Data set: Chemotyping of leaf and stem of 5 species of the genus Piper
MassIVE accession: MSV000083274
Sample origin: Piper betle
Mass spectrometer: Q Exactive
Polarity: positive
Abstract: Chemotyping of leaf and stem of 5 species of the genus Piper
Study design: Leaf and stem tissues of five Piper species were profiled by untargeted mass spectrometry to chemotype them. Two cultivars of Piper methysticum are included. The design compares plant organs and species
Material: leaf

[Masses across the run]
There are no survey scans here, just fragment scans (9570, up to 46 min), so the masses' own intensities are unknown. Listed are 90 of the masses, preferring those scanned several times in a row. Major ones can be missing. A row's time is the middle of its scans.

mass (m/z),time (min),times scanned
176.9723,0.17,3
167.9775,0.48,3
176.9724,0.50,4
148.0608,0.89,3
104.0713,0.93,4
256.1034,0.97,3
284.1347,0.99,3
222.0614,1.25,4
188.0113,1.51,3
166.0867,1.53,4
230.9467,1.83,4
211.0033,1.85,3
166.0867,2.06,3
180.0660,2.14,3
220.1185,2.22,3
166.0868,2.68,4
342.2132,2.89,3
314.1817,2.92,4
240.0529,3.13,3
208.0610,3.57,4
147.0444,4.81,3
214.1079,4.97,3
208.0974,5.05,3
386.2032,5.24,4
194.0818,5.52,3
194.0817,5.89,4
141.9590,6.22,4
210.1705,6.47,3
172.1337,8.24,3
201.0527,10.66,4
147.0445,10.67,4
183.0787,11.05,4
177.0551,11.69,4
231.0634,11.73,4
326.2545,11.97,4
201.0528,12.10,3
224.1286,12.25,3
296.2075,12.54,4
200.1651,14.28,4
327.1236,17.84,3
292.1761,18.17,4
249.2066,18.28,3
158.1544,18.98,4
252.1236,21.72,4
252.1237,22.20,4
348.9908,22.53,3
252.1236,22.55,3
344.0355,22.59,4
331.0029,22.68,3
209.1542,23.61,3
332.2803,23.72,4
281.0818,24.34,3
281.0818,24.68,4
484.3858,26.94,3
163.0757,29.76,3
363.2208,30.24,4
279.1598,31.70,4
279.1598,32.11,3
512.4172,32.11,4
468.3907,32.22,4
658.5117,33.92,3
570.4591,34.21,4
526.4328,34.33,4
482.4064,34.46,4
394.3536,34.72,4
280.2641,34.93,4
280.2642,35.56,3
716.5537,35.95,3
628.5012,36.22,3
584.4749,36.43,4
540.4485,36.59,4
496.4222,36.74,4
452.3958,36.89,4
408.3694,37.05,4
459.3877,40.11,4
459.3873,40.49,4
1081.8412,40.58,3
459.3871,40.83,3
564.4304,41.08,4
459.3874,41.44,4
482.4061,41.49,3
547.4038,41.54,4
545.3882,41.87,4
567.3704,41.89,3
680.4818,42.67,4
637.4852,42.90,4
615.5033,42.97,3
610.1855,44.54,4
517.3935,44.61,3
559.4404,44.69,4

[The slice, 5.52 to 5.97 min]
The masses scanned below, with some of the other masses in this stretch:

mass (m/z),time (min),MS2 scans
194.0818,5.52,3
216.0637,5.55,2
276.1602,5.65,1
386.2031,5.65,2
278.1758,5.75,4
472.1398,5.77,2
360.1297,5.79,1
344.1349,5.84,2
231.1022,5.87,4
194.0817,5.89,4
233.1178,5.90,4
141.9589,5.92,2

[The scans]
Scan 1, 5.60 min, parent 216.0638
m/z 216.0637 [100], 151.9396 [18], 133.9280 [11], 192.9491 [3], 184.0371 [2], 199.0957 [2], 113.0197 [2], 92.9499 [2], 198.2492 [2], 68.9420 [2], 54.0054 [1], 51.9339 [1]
Composition C10H11NNaO3+; not identified further. Another ion of the same compound would help confirm this.

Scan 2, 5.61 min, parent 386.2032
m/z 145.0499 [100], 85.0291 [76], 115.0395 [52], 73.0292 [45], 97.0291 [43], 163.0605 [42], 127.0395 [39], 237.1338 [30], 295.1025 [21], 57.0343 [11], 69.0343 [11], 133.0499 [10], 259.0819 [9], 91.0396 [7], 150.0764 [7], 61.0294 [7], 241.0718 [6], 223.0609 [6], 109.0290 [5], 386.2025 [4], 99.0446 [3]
C15H32NO10+; most likely C15H28O10 as [M+NH4]+. No structure assigned.
Candidates for C15H28O10 [M+NH4]+, with the chance of each: 0.07 CCCCOC1OC(COC2OCC(O)C(O)C2O)C(O)C(O)C1O (in silico); 0.05 CCC(C)OC1OC(COC2OCC(O)C(O)C2O)C(O)C(O)C1O (in silico); 0.04 CC(C)COC1OC(COC2OCC(O)C(O)C2O)C(O)C(O)C1O (in silico); 0.84 something else
Peaks: 57.0343 C3H5O+; 61.0294 C2H5O2+; 69.0343 C4H5O+; 73.0292 C3H5O2+; 85.0291 C4H5O2+; 91.0396 C3H7O3+; 97.0291 C5H5O2+; 109.0290 C6H5O2+; 115.0395 C5H7O3+; 127.0395 C6H7O3+; 133.0499 C5H9O4+; 145.0499 C6H9O4+; 150.0764 C5H12NO4+; 163.0605 C6H11O5+; 237.1338 C10H21O6+; 386.2025 C15H32NO10+ precursor

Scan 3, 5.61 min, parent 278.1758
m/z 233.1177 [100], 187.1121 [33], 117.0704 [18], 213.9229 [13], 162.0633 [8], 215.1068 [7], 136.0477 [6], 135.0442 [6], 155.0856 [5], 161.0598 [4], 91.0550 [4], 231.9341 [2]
Composition C16H24NO3+; not identified further.
Peaks: 117.0704 C9H9+; 135.0442 C8H7O2+; 161.0598 C10H9O2+; 187.1121 C13H15O+; 215.1068 C14H15O2+; 233.1177 C14H17O3+

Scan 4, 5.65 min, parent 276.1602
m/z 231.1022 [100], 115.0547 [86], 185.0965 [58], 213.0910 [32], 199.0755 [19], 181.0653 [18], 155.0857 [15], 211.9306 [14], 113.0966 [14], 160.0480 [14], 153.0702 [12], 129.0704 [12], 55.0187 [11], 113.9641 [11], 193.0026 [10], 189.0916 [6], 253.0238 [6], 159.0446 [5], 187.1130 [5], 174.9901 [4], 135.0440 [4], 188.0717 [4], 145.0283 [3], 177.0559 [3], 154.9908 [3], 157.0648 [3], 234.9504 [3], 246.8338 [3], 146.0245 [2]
Composition C16H22NO3+; not identified further.
Peaks: 55.0187 C3H3O+; 113.0966 C7H13O+; 115.0547 C9H7+; 129.0704 C10H9+; 155.0857 C12H11+; 159.0446 C10H7O2+; 181.0653 C13H9O+; 185.0965 C13H13O+; 187.1130 C13H15O+; 189.0916 C12H13O2+; 199.0755 C13H11O2+; 213.0910 C14H13O2+; 231.1022 C14H15O3+

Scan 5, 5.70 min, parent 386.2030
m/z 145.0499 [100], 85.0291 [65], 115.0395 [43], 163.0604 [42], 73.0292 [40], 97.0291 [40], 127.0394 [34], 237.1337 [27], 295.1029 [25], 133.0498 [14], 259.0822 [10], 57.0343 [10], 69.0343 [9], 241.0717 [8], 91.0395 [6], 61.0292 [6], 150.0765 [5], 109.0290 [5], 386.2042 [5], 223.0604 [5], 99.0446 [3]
C15H32NO10+; most likely C15H28O10 as [M+NH4]+. No structure assigned.
Candidates for C15H28O10 [M+NH4]+, with the chance of each: 0.07 CCCCOC1OC(COC2OCC(O)C(O)C2O)C(O)C(O)C1O (in silico); 0.05 CCC(C)OC1OC(COC2OCC(O)C(O)C2O)C(O)C(O)C1O (in silico); 0.04 CC(C)COC1OC(COC2OCC(O)C(O)C2O)C(O)C(O)C1O (in silico); 0.84 something else
Peaks: 57.0343 C3H5O+; 61.0292 C2H5O2+; 69.0343 C4H5O+; 73.0292 C3H5O2+; 85.0291 C4H5O2+; 91.0395 C3H7O3+; 97.0291 C5H5O2+; 109.0290 C6H5O2+; 115.0395 C5H7O3+; 127.0394 C6H7O3+; 133.0498 C5H9O4+; 145.0499 C6H9O4+; 150.0765 C5H12NO4+; 163.0604 C6H11O5+; 237.1337 C10H21O6+; 386.2042 C15H32NO10+ precursor

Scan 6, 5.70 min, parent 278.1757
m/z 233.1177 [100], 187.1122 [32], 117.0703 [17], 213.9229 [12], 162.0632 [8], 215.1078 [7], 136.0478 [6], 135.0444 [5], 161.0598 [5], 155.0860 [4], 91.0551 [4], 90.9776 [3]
Composition C16H24NO3+; not identified further.
Peaks: 117.0703 C9H9+; 135.0444 C8H7O2+; 161.0598 C10H9O2+; 187.1122 C13H15O+; 215.1078 C14H15O2+; 233.1177 C14H17O3+

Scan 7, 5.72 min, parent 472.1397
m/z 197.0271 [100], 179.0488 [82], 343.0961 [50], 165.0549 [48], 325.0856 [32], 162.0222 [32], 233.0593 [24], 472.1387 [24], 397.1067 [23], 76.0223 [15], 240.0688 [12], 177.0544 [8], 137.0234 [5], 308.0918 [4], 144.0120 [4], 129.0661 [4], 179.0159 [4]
C19H26N3O9S+; most likely C19H25N3O9S as [M+H]+. No structure assigned. Likely class: Carboxylic acids and derivatives.
Peaks: 76.0223 C2H6NS+; 137.0234 C7H5O3+; 144.0120 C5H6NO2S+; 162.0222 C5H8NO3S+; 165.0549 C9H9O3+; 177.0544 C10H9O3+; 197.0271 C9H9O3S+; 325.0856 C14H17N2O5S+; 343.0961 C14H19N2O6S+; 397.1067 C17H21N2O7S+; 472.1387 C19H26N3O9S+ precursor

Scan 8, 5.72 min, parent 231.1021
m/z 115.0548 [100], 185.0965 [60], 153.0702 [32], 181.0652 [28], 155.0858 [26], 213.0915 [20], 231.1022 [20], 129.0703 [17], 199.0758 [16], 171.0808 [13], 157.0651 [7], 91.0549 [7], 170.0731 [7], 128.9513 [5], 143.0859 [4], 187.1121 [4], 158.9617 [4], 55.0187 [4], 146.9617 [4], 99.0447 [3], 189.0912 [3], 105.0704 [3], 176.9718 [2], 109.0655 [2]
Level 2: Kawain | C14H14O3 | [M+H]+ | COC1=CC(=O)OC(C=Cc2ccccc2)C1.
Peaks: 55.0187 C3H3O+; 91.0549 C7H7+ benzyl/tropylium; 99.0447 C5H7O2+; 109.0655 C7H9O+; 115.0548 C9H7+; 129.0703 C10H9+; 143.0859 C11H11+; 153.0702 C12H9+; 155.0858 C12H11+; 157.0651 C11H9O+; 171.0808 C12H11O+; 181.0652 C13H9O+; 185.0965 C13H13O+; 187.1121 C13H15O+; 189.0912 C12H13O2+; 199.0758 C13H11O2+; 213.0915 C14H13O2+; 231.1022 C14H15O3+ precursor

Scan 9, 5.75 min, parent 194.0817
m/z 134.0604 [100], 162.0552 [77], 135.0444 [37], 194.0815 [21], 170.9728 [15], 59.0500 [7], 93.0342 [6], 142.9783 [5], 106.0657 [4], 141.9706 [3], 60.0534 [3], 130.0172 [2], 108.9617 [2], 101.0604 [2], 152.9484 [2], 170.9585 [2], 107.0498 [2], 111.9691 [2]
Composition C10H12NO3+; not identified further.
Peaks: 59.0500 C3H7O+; 93.0342 C6H5O+; 134.0604 C8H8NO+; 135.0444 C8H7O2+; 162.0552 C9H8NO2+; 194.0815 C10H12NO3+ precursor

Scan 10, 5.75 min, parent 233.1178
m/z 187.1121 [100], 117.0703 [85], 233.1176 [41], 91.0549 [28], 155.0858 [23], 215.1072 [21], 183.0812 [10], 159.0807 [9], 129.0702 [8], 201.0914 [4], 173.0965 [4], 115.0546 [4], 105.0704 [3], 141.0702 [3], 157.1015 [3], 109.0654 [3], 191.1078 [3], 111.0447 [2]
[M+H]+, C14H16O3, c1ccccc1CCC1CC(OC)=CC(=O)O1, Dihydrokavain [level 2].
Peaks: 91.0549 C7H7+ benzyl/tropylium; 105.0704 C8H9+; 109.0654 C7H9O+; 111.0447 C6H7O2+; 115.0546 C9H7+; 117.0703 C9H9+; 129.0702 C10H9+; 141.0702 C11H9+; 155.0858 C12H11+; 157.1015 C12H13+; 159.0807 C11H11O+; 173.0965 C12H13O+; 183.0812 C13H11O+; 187.1121 C13H15O+; 191.1078 C12H15O2+; 201.0914 C13H13O2+; 215.1072 C14H15O2+; 233.1176 C14H17O3+ precursor

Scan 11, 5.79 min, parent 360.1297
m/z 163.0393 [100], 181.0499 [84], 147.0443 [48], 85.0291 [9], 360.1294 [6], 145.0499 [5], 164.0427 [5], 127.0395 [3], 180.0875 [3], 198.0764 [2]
[M+NH4]+ of C15H18O9; probably Glucocaffeic acid, O=C(O)C=Cc1ccc(OC2OC(CO)C(O)C(O)C2O)c(O)c1 or a near isomer.
Candidates for C15H18O9 [M+NH4]+, with the chance of each: 0.16 Glucocaffeic acid, O=C(O)C=Cc1ccc(OC2OC(CO)C(O)C(O)C2O)c(O)c1; 0.16 Caffeic acid 3-glucoside, O=C(O)C=Cc1ccc(O)c(OC2OC(CO)C(O)C(O)C2O)c1; 0.11 Caffeic acid hexoside, O=C(C=Cc1ccc(O)c(O)c1)OC1OC(CO)C(O)C(O)C1O; 0.57 something else
Peaks: 85.0291 C4H5O2+; 145.0499 C6H9O4+; 147.0443 C9H7O2+; 163.0393 C9H7O3+; 181.0499 C9H9O4+; 360.1294 C15H22NO9+ precursor

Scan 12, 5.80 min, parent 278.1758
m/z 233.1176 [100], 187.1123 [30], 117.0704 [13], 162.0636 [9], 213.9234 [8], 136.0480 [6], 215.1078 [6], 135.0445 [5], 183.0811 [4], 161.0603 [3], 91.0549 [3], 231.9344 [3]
Composition C16H24NO3+; not identified further.
Peaks: 117.0704 C9H9+; 135.0445 C8H7O2+; 187.1123 C13H15O+; 215.1078 C14H15O2+; 233.1176 C14H17O3+

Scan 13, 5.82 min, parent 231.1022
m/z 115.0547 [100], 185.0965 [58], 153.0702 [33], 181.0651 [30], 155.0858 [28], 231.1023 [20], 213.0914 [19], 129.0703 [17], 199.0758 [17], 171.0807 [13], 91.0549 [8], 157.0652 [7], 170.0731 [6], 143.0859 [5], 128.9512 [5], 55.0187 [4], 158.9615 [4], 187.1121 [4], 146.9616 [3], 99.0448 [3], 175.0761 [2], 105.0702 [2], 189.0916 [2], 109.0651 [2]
Kawain, C14H14O3, [M+H]+, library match (level 2). SMILES COC1=CC(=O)OC(C=Cc2ccccc2)C1.
Peaks: 55.0187 C3H3O+; 91.0549 C7H7+ benzyl/tropylium; 99.0448 C5H7O2+; 109.0651 C7H9O+; 115.0547 C9H7+; 129.0703 C10H9+; 143.0859 C11H11+; 153.0702 C12H9+; 155.0858 C12H11+; 157.0652 C11H9O+; 171.0807 C12H11O+; 175.0761 C11H11O2+; 181.0651 C13H9O+; 185.0965 C13H13O+; 187.1121 C13H15O+; 189.0916 C12H13O2+; 199.0758 C13H11O2+; 213.0914 C14H13O2+; 231.1023 C14H15O3+ precursor

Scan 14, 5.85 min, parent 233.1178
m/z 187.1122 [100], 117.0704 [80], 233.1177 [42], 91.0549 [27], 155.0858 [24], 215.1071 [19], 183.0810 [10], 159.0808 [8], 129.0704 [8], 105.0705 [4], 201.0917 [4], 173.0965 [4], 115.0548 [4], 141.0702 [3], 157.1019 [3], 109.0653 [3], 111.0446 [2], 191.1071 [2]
Neutral formula C14H16O3 ([M+H]+); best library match Dihydrokavain, SMILES COC1=CC(=O)OC(CCc2ccccc2)C1.
Peaks: 91.0549 C7H7+ benzyl/tropylium; 105.0705 C8H9+; 109.0653 C7H9O+; 111.0446 C6H7O2+; 115.0548 C9H7+; 117.0704 C9H9+; 129.0704 C10H9+; 141.0702 C11H9+; 155.0858 C12H11+; 157.1019 C12H13+; 159.0808 C11H11O+; 173.0965 C12H13O+; 183.0810 C13H11O+; 187.1122 C13H15O+; 191.1071 C12H15O2+; 201.0917 C13H13O2+; 215.1071 C14H15O2+; 233.1177 C14H17O3+ precursor

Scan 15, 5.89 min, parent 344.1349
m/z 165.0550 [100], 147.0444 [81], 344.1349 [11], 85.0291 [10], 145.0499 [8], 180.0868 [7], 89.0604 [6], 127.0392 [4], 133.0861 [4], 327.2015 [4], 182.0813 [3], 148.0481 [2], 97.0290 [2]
C15H22NO8+; most likely C15H18O8 as [M+NH4]+. No structure assigned. Likely class: Organooxygen compounds.
Peaks: 85.0291 C4H5O2+; 89.0604 C4H9O2+; 127.0392 C6H7O3+; 133.0861 C6H13O3+; 145.0499 C6H9O4+; 147.0444 C9H7O2+; 165.0550 C9H9O3+; 180.0868 C6H14NO5+; 344.1349 C15H22NO8+ precursor

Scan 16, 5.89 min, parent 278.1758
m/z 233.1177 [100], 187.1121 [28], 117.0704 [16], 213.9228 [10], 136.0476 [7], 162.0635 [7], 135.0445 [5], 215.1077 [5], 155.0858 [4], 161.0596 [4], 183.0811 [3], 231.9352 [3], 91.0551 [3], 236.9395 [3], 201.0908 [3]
Composition C16H24NO3+; not identified further.
Peaks: 117.0704 C9H9+; 135.0445 C8H7O2+; 187.1121 C13H15O+; 215.1077 C14H15O2+; 233.1177 C14H17O3+

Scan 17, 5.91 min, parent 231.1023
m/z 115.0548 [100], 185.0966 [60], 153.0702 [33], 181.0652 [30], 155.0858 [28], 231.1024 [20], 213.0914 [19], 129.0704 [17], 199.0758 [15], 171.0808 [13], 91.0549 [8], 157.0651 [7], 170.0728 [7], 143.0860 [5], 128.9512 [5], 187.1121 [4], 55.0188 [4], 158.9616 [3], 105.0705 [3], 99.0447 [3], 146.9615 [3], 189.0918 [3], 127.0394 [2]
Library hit: Kawain; C14H14O3; [M+H]+; COC1=CC(=O)OC(C=Cc2ccccc2)C1.
Peaks: 55.0188 C3H3O+; 91.0549 C7H7+ benzyl/tropylium; 99.0447 C5H7O2+; 115.0548 C9H7+; 127.0394 C6H7O3+; 129.0704 C10H9+; 143.0860 C11H11+; 153.0702 C12H9+; 155.0858 C12H11+; 157.0651 C11H9O+; 171.0808 C12H11O+; 181.0652 C13H9O+; 185.0966 C13H13O+; 187.1121 C13H15O+; 189.0918 C12H13O2+; 199.0758 C13H11O2+; 213.0914 C14H13O2+; 231.1024 C14H15O3+ precursor

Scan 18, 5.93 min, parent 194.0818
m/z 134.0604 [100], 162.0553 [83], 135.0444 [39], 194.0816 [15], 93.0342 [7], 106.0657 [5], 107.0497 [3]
Composition C10H12NO3+; not identified further.
Peaks: 93.0342 C6H5O+; 106.0657 C7H8N+; 134.0604 C8H8NO+; 135.0444 C8H7O2+; 162.0553 C9H8NO2+; 194.0816 C10H12NO3+ precursor

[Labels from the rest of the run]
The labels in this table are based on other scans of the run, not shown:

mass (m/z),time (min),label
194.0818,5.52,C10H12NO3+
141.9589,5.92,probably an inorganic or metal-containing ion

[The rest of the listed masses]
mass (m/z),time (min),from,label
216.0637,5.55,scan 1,probably C10H11NNaO3+
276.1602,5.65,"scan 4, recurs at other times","C16H22NO3+ (perhaps background, or a peak's tail)"
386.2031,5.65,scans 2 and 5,probably C15H28O10 [M+NH4]+
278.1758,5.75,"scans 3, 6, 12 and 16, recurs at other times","C16H24NO3+ (perhaps background, or a peak's tail)"
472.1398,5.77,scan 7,probably C19H25N3O9S [M+H]+
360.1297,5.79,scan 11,"likely Glucocaffeic acid or an isomer, C15H18O9 [M+NH4]+"
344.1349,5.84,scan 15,probably C15H18O8 [M+NH4]+
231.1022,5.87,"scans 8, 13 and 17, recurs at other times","putatively Kawain, C14H14O3 [M+H]+ (perhaps background, or a peak's tail)"
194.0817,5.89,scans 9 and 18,C10H12NO3+
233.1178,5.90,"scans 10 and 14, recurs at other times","putatively Dihydrokavain, C14H16O3 [M+H]+ (perhaps background, or a peak's tail)"